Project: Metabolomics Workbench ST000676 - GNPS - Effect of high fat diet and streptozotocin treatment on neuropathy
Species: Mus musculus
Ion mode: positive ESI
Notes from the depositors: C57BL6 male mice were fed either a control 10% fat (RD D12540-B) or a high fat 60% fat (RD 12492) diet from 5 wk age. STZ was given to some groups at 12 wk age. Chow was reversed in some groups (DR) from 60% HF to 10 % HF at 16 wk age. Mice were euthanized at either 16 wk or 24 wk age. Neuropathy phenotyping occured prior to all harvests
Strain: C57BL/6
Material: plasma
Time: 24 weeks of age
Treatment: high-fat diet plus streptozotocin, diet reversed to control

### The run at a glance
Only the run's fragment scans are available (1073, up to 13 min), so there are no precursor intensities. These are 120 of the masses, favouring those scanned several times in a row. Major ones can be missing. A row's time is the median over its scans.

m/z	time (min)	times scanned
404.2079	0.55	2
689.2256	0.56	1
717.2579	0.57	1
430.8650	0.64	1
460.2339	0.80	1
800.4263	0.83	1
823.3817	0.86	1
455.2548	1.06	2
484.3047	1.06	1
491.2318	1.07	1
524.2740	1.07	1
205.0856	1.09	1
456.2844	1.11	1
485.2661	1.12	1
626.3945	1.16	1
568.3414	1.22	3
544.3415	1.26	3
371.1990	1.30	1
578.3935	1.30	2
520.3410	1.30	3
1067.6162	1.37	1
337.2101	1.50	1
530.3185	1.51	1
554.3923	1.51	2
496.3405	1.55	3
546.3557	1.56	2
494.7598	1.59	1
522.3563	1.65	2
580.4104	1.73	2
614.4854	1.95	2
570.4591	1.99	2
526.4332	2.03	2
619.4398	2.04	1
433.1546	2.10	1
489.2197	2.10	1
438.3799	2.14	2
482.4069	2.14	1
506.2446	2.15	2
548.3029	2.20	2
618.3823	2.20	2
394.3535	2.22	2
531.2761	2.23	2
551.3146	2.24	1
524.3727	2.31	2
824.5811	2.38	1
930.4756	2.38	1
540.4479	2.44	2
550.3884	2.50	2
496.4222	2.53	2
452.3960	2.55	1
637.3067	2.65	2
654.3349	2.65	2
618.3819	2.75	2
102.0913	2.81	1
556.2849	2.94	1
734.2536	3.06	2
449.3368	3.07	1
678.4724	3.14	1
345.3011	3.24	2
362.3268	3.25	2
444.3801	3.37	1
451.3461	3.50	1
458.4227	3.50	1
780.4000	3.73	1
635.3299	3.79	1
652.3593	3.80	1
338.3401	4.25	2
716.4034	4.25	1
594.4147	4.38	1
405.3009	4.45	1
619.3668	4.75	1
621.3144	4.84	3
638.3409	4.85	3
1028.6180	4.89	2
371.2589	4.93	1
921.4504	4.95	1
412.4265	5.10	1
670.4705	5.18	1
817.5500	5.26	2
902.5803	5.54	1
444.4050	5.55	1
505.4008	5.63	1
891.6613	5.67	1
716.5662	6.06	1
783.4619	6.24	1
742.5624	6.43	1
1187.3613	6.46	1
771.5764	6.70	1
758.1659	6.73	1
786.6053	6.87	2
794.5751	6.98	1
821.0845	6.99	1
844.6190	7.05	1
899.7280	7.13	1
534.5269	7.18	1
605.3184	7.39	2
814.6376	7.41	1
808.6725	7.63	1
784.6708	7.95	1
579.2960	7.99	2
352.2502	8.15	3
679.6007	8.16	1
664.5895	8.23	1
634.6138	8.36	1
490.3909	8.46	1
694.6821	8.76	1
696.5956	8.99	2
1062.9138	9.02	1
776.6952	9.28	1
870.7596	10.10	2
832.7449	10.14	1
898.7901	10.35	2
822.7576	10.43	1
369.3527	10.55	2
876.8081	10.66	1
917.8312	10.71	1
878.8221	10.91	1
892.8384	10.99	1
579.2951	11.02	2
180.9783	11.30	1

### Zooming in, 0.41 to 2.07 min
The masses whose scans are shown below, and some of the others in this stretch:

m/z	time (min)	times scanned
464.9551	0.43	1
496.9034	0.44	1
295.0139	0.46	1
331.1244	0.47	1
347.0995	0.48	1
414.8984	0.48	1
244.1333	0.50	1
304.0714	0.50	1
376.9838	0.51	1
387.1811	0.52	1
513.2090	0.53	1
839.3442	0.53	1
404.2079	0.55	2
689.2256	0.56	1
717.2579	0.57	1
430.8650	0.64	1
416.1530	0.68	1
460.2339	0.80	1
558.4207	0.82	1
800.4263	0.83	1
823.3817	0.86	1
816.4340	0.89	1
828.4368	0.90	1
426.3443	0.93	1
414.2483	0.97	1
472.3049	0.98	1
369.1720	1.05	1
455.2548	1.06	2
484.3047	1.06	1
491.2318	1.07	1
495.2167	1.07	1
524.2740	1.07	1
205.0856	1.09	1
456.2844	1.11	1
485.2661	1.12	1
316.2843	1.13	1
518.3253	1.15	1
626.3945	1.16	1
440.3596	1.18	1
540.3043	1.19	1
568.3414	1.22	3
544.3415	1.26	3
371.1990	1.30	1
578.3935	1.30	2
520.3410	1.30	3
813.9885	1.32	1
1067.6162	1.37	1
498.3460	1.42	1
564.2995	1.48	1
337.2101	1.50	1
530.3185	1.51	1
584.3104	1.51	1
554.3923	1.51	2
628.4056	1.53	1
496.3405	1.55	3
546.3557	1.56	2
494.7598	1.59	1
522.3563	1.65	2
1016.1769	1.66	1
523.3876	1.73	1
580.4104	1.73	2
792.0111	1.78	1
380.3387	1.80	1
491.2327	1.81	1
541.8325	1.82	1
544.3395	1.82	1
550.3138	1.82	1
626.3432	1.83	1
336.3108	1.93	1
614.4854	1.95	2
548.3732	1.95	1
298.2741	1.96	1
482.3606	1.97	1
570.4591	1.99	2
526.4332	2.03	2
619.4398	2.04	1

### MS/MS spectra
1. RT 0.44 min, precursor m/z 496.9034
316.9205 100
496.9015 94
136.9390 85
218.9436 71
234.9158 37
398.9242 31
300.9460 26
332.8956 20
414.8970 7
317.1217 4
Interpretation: Reads as inorganic or metal-containing ion. Estimated probability 0.80.

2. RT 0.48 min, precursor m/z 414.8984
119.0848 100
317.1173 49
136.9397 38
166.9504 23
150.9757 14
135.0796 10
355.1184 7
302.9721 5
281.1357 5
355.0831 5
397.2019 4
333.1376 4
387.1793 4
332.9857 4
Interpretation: Reads as inorganic or metal-containing ion. A better scan would help confirm this. Estimated probability 0.68.

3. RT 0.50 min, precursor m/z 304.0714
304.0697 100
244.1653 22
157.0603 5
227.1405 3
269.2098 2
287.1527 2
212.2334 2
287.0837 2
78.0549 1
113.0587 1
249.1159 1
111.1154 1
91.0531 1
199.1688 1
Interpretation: By mass alone: 78.0549 C2H8NO2+.

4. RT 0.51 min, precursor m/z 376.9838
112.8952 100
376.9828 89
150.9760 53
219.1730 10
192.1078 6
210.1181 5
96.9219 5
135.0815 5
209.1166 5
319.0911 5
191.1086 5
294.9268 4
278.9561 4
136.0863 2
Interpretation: Reads as inorganic or metal-containing ion. Estimated probability 0.80.

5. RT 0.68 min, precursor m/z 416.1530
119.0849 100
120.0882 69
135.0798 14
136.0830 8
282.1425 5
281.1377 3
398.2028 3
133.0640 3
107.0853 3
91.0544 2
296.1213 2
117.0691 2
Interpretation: [M+Na]+ of C23H23NO5; a weak lead is 3,4-dimethoxy-N-[2-(3-phenoxyphenoxy)ethyl]benzamide, COc1ccc(C(=O)NCCOc2cccc(Oc3ccccc3)c2)cc1OC or something close to it. Estimated probability 0.53.
Assigned peaks: 119.0849 = C9H11+; 135.0798 = C9H11O+
Ranked candidates for C23H23NO5 [M+Na]+: 3,4-dimethoxy-N-[2-(3-phenoxyphenoxy)ethyl]benzamide, COc1ccc(C(=O)NCCOc2cccc(Oc3ccccc3)c2)cc1OC, p=0.37; something else, p=0.63

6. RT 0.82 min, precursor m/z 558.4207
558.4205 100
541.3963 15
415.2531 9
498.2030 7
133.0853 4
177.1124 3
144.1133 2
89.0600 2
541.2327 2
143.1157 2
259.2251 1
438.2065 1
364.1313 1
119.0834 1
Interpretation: [M+NH4]+ of C27H56O10; best candidate, uncertain: CCCCCCCCCOCCOCCOCCOCCOCCOCCOCCOCCOCCO. Estimated probability 0.53.
Assigned peaks: 89.0600 = C4H9O2+; 133.0853 = C6H13O3+; 177.1124 = C8H17O4+; 259.2251 = C15H31O3+; 415.2531 = C18H39O10+; 541.3963 = C27H57O10+ loss of NH3; 558.4205 = precursor
Ranked candidates for C27H56O10 [M+NH4]+: CCCCCCCCCOCCOCCOCCOCCOCCOCCOCCOCCOCCO, p=0.53; something else, p=0.47

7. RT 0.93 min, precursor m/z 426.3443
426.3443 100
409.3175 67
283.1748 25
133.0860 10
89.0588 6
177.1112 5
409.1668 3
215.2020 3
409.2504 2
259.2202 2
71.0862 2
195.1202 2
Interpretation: [M+NH4]+ of C21H44O7; best candidate, uncertain: CCCCCCCCCOCCOCCOCCOCCOCCOCCO. Estimated probability 0.52.
Assigned peaks: 89.0588 = C4H9O2+; 133.0860 = C6H13O3+; 177.1112 = C8H17O4+; 283.1748 = C12H27O7+; 409.3175 = C21H45O7+ loss of NH3; 426.3443 = precursor
Ranked candidates for C21H44O7 [M+NH4]+: CCCCCCCCCOCCOCCOCCOCCOCCOCCO, p=0.52; something else, p=0.48

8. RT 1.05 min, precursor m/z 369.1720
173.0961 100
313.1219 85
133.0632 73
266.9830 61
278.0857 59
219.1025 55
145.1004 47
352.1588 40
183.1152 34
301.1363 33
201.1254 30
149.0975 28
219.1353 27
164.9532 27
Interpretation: Tentative composition C20H26NaO5+. A better scan would help confirm this.

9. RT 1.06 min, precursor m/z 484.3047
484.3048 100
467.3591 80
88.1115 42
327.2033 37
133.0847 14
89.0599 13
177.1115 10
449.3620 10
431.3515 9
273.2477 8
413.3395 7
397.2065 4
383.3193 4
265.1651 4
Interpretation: By mass alone: 89.0599 C4H9O2+, 88.1115 C5H14N+.

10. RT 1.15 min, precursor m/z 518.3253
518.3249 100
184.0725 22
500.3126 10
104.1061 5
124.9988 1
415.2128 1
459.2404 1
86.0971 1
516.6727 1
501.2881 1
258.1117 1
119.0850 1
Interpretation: lysophosphatidylcholine; LPC 18:3; C26H48NO7P; [M+H]+. The chain is known only by its carbons and double bonds.
Assigned peaks: 104.1061 = C5H14NO+; 124.9988 = C2H6O4P+; 184.0725 = C5H15NO4P+; 500.3126 = C26H47NO6P+ loss of H2O; 518.3249 = precursor

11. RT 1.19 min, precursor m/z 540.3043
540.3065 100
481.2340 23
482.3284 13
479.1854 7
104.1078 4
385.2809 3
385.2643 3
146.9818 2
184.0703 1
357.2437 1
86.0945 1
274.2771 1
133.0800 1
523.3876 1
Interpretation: Elutes with scan 10, and together they fit one molecule, C26H48NO7P, as [M+H]+ there and [M+Na]+ here. A weak lead: LPC 18:3, C26H48NO7P, [M+Na]+. This spectrum alone may not be enough to confirm it. Estimated probability 0.54.
Assigned peaks: 86.0945 = C5H12N+; 104.1078 = C5H14NO+; 146.9818 = C2H5NaO4P+; 357.2437 = C23H33O3+; 385.2809 = C20H43NaO3P+; 481.2340 = C23H39NaO7P+ loss of C3H9N; 540.3065 = precursor

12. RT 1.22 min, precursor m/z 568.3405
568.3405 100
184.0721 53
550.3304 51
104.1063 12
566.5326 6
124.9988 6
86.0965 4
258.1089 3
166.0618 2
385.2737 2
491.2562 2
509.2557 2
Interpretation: lysophosphatidylcholine; LPC 22:6; C30H50NO7P; [M+H]+.
Assigned peaks: 86.0965 = C5H12N+; 104.1063 = C5H14NO+; 124.9988 = C2H6O4P+; 166.0618 = C5H13NO3P+; 184.0721 = C5H15NO4P+; 258.1089 = C8H21NO6P+; 550.3304 = C30H49NO6P+ loss of H2O; 568.3405 = precursor

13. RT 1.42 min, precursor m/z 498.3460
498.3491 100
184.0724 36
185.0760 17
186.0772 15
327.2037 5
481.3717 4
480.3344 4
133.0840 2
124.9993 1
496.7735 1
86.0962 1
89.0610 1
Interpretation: Tentative composition C24H51NO7P+. The selected precursor is its M+2 isotope peak. Estimated probability 0.76.

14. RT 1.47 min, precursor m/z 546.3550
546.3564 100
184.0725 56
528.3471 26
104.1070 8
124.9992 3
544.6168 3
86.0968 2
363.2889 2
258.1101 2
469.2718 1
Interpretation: Lipid: LPC 20:3 (C28H52NO7P, [M+H]+).
Assigned peaks: 104.1070 = C5H14NO+; 124.9992 = C2H6O4P+; 184.0725 = C5H15NO4P+; 528.3471 = C28H51NO6P+ loss of H2O; 546.3564 = precursor

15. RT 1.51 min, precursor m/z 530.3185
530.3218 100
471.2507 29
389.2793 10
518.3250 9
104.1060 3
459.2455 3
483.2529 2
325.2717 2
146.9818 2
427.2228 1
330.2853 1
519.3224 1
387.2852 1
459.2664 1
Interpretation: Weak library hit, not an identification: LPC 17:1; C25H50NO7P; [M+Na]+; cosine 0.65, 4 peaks. Ranked ion formulas (unconfirmed): C25H50NNaO7P+, score 0.42. By mass alone: 104.1060 C5H14NO+.

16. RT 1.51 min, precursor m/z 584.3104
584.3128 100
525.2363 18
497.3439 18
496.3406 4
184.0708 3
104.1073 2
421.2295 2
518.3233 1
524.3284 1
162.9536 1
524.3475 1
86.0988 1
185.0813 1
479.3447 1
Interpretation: Appears at about the same time as scan 14, and the two masses fit one molecule, C28H52NO7P, as [M+H]+ there and [M+K]+ here. From this scan alone: Neutral losses: C3H9N to 525.2363. By mass alone: 104.1073 C5H14NO+.

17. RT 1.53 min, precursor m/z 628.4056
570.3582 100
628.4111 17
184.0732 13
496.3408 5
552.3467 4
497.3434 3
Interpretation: Ranked ion formulas (unconfirmed): C33H58NO10+, score 0.11.

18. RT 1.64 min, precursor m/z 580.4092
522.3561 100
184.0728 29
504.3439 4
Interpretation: Tentative composition C27H59NNaO10+. This ion alone may not settle the call.

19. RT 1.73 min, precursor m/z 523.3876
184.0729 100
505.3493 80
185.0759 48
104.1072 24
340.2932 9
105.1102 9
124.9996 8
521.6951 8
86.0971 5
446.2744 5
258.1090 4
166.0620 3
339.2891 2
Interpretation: Ranked ion formulas (unconfirmed): C26H56N2O6P+, score 0.08. By mass alone: 104.1072 C5H14NO+, 86.0971 C5H12N+.

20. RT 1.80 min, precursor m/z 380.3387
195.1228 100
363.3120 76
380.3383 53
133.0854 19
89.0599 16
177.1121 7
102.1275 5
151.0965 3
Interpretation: Likely 3,6,9,12-Tetraoxatetracosan-1-ol, CCCCCCCCCCCCOCCOCCOCCOCCO or a close isomer (C20H42O5, [M+NH4]+). Estimated probability 0.79.
Assigned peaks: 195.1228 = C8H19O5+; 363.3120 = C20H43O5+ loss of NH3; 380.3383 = precursor

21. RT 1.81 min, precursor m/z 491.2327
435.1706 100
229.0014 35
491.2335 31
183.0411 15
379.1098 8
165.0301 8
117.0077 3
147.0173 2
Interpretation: Tentative composition C23H41O7P2+. Estimated probability 0.59.
Assigned peaks: 165.0301 = C5H10O4P+; 229.0014 = C5H11O6P2+; 379.1098 = C15H25O7P2+; 435.1706 = C19H33O7P2+ loss of C4H8; 491.2335 = precursor

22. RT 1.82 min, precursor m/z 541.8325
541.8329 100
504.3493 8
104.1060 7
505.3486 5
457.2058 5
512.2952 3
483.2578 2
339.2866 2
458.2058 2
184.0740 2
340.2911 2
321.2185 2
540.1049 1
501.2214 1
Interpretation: By mass alone: 104.1060 C5H14NO+.

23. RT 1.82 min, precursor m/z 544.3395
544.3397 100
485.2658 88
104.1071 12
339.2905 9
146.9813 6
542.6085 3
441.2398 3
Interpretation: A weak lead: LPC 18:1, C26H52NO7P, [M+Na]+. This ion alone may not settle the call. Estimated probability 0.51.
Assigned peaks: 104.1071 = C5H14NO+; 146.9813 = C2H5NaO4P+; 339.2905 = C21H39O3+; 485.2658 = C23H43NaO7P+ loss of C3H9N; 544.3397 = precursor

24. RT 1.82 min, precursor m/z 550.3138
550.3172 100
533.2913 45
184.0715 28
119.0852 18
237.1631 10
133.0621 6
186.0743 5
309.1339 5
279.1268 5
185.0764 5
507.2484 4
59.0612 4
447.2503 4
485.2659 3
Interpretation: Ranked ion formulas (unconfirmed): C23H42F2N7O6+, score 0.53. If C23H42F2N7O6+: assigned ions: 533.2913 C23H39F2N6O6+, 485.2659 C22H35F2N6O4+, 59.0612 C2H7N2+.

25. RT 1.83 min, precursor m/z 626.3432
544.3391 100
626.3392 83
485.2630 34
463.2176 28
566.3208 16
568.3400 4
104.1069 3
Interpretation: Ranked ion formulas (unconfirmed): C28H52NO14+, score 0.13. Neutral losses: C2H4O2 to 566.3208.

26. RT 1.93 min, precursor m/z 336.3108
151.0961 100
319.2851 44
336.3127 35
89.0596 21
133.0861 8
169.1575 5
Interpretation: Likely Triethylene Glycol Monododecyl Ether, CCCCCCCCCCCCOCCOCCOCCO or a close isomer (C18H38O4, [M+NH4]+). Estimated probability 0.80.
Assigned peaks: 151.0961 = C6H15O4+; 169.1575 = C11H21O+; 319.2851 = C18H39O4+ loss of NH3; 336.3127 = precursor

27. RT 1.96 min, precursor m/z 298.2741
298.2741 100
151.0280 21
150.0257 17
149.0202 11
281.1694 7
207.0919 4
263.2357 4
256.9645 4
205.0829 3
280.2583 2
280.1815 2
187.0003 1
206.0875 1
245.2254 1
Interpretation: Ion formula C18H36NO2+; adduct and structure open. A better scan would help confirm this.

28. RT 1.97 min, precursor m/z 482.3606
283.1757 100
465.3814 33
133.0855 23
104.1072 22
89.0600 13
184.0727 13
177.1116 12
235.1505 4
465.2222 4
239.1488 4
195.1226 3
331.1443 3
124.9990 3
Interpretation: Tentative composition C24H53NO6P+.

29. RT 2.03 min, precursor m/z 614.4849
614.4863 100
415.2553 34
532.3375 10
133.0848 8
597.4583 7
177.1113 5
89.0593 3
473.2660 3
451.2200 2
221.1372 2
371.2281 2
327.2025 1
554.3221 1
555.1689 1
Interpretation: Likely formula C31H64O10 ([M+NH4]+, ion C31H68NO10+). Estimated probability 0.85.
Assigned peaks: 89.0593 = C4H9O2+; 133.0848 = C6H13O3+; 177.1113 = C8H17O4+; 221.1372 = C10H21O5+; 371.2281 = C16H35O9+; 415.2553 = C18H39O10+; 597.4583 = C31H65O10+ loss of NH3; 614.4863 = precursor
Ranked candidates for C31H64O10 [M+NH4]+: CCCCCCCCCCCCCOCCOCCOCCOCCOCCOCCOCCOCCOCCO, p=0.17; CC(C)CCCCCCCCCCOCCOCCOCCOCCOCCOCCOCCOCCOCCO, p=0.07; CCCCCCCCCCCC(C)OCCOCCOCCOCCOCCOCCOCCOCCOCCO (in silico), p=0.06; something else, p=0.70

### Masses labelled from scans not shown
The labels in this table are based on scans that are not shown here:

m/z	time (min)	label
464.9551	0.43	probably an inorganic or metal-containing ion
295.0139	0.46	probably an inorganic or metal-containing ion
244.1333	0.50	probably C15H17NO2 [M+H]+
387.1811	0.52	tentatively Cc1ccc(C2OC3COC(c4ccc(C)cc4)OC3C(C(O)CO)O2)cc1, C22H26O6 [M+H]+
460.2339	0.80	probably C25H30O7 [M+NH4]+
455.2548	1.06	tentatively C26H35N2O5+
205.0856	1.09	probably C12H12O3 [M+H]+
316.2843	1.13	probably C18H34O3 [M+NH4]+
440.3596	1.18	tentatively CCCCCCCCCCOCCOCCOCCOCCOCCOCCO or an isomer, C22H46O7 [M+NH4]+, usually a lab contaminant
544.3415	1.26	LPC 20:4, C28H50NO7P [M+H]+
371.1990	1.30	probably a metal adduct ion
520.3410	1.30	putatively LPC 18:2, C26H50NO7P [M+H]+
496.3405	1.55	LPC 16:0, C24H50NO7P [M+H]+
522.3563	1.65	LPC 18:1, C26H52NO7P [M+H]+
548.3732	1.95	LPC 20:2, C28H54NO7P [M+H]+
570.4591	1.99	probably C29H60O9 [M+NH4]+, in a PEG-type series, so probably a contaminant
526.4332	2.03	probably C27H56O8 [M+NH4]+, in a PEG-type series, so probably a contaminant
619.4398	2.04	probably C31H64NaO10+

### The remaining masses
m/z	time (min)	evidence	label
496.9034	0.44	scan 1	probably an inorganic or metal-containing ion
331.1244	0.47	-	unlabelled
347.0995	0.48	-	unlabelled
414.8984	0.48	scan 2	probably an inorganic or metal-containing ion
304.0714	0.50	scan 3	unlabelled
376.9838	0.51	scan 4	probably an inorganic or metal-containing ion
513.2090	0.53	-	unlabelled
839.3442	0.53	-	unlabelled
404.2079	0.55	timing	probably [M+NH4]+ of the molecule that gives 387.1811 (C22H26O6)
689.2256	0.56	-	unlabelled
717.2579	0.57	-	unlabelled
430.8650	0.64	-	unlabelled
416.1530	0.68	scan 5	tentatively 3,4-dimethoxy-N-[2-(3-phenoxyphenoxy)ethyl]benzamide or an isomer, C23H23NO5 [M+Na]+
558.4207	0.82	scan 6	tentatively CCCCCCCCCOCCOCCOCCOCCOCCOCCOCCOCCOCCO, C27H56O10 [M+NH4]+, usually a lab contaminant
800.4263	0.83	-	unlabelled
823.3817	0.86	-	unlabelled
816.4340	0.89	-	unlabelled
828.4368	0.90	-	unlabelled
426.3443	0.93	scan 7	tentatively CCCCCCCCCOCCOCCOCCOCCOCCOCCO, C21H44O7 [M+NH4]+, usually a lab contaminant
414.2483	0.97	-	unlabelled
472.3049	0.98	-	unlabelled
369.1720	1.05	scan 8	tentatively C20H26NaO5+
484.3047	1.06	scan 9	unlabelled
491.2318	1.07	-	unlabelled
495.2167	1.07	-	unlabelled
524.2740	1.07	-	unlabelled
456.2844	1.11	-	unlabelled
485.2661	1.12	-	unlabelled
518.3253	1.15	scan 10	LPC 18:3, C26H48NO7P [M+H]+
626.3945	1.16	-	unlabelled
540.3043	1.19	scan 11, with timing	probably [M+Na]+ of the molecule that gives 518.3253 (LPC 18:3)
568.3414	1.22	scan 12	LPC 22:6, C30H50NO7P [M+H]+
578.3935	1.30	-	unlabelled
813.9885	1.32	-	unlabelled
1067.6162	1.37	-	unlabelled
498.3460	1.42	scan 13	perhaps an isotope peak of C24H51NO7P+
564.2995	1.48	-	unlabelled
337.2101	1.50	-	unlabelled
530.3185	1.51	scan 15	unlabelled
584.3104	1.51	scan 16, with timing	probably [M+K]+ of the molecule that gives 546.3557 (LPC 20:3)
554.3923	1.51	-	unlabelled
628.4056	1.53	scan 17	unlabelled
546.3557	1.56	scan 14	LPC 20:3, C28H52NO7P [M+H]+
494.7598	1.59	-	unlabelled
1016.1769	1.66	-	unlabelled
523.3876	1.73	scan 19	unlabelled
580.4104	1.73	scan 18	tentatively C27H59NNaO10+
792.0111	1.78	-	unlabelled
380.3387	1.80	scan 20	likely 3,6,9,12-Tetraoxatetracosan-1-ol or an isomer, C20H42O5 [M+NH4]+, usually a lab contaminant
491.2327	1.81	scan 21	tentatively C23H41O7P2+
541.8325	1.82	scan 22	unlabelled
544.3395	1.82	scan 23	tentatively LPC 18:1, C26H52NO7P [M+Na]+
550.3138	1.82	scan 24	unlabelled
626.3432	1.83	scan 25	unlabelled
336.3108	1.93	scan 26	likely Triethylene Glycol Monododecyl Ether or an isomer, C18H38O4 [M+NH4]+, usually a lab contaminant
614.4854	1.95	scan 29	probably C31H64O10 [M+NH4]+, in a PEG-type series, so probably a contaminant
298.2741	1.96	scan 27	probably C18H36NO2+
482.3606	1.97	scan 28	tentatively C24H53NO6P+

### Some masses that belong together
- At 0.52 min, 2 masses probably come from one molecule, tentatively Cc1ccc(C2OC3COC(c4ccc(C)cc4)OC3C(C(O)CO)O2)cc1 (C22H26O6): 387.1811 [M+H]+ and 404.2079 [M+NH4]+.
- At 1.15 min, 2 masses probably come from one molecule, LPC 18:3 (C26H48NO7P): 518.3253 [M+H]+ and 540.3043 [M+Na]+.
- At 1.56 min, 2 masses probably come from one molecule, LPC 20:3 (C28H52NO7P): 546.3557 [M+H]+ and 584.3104 [M+K]+.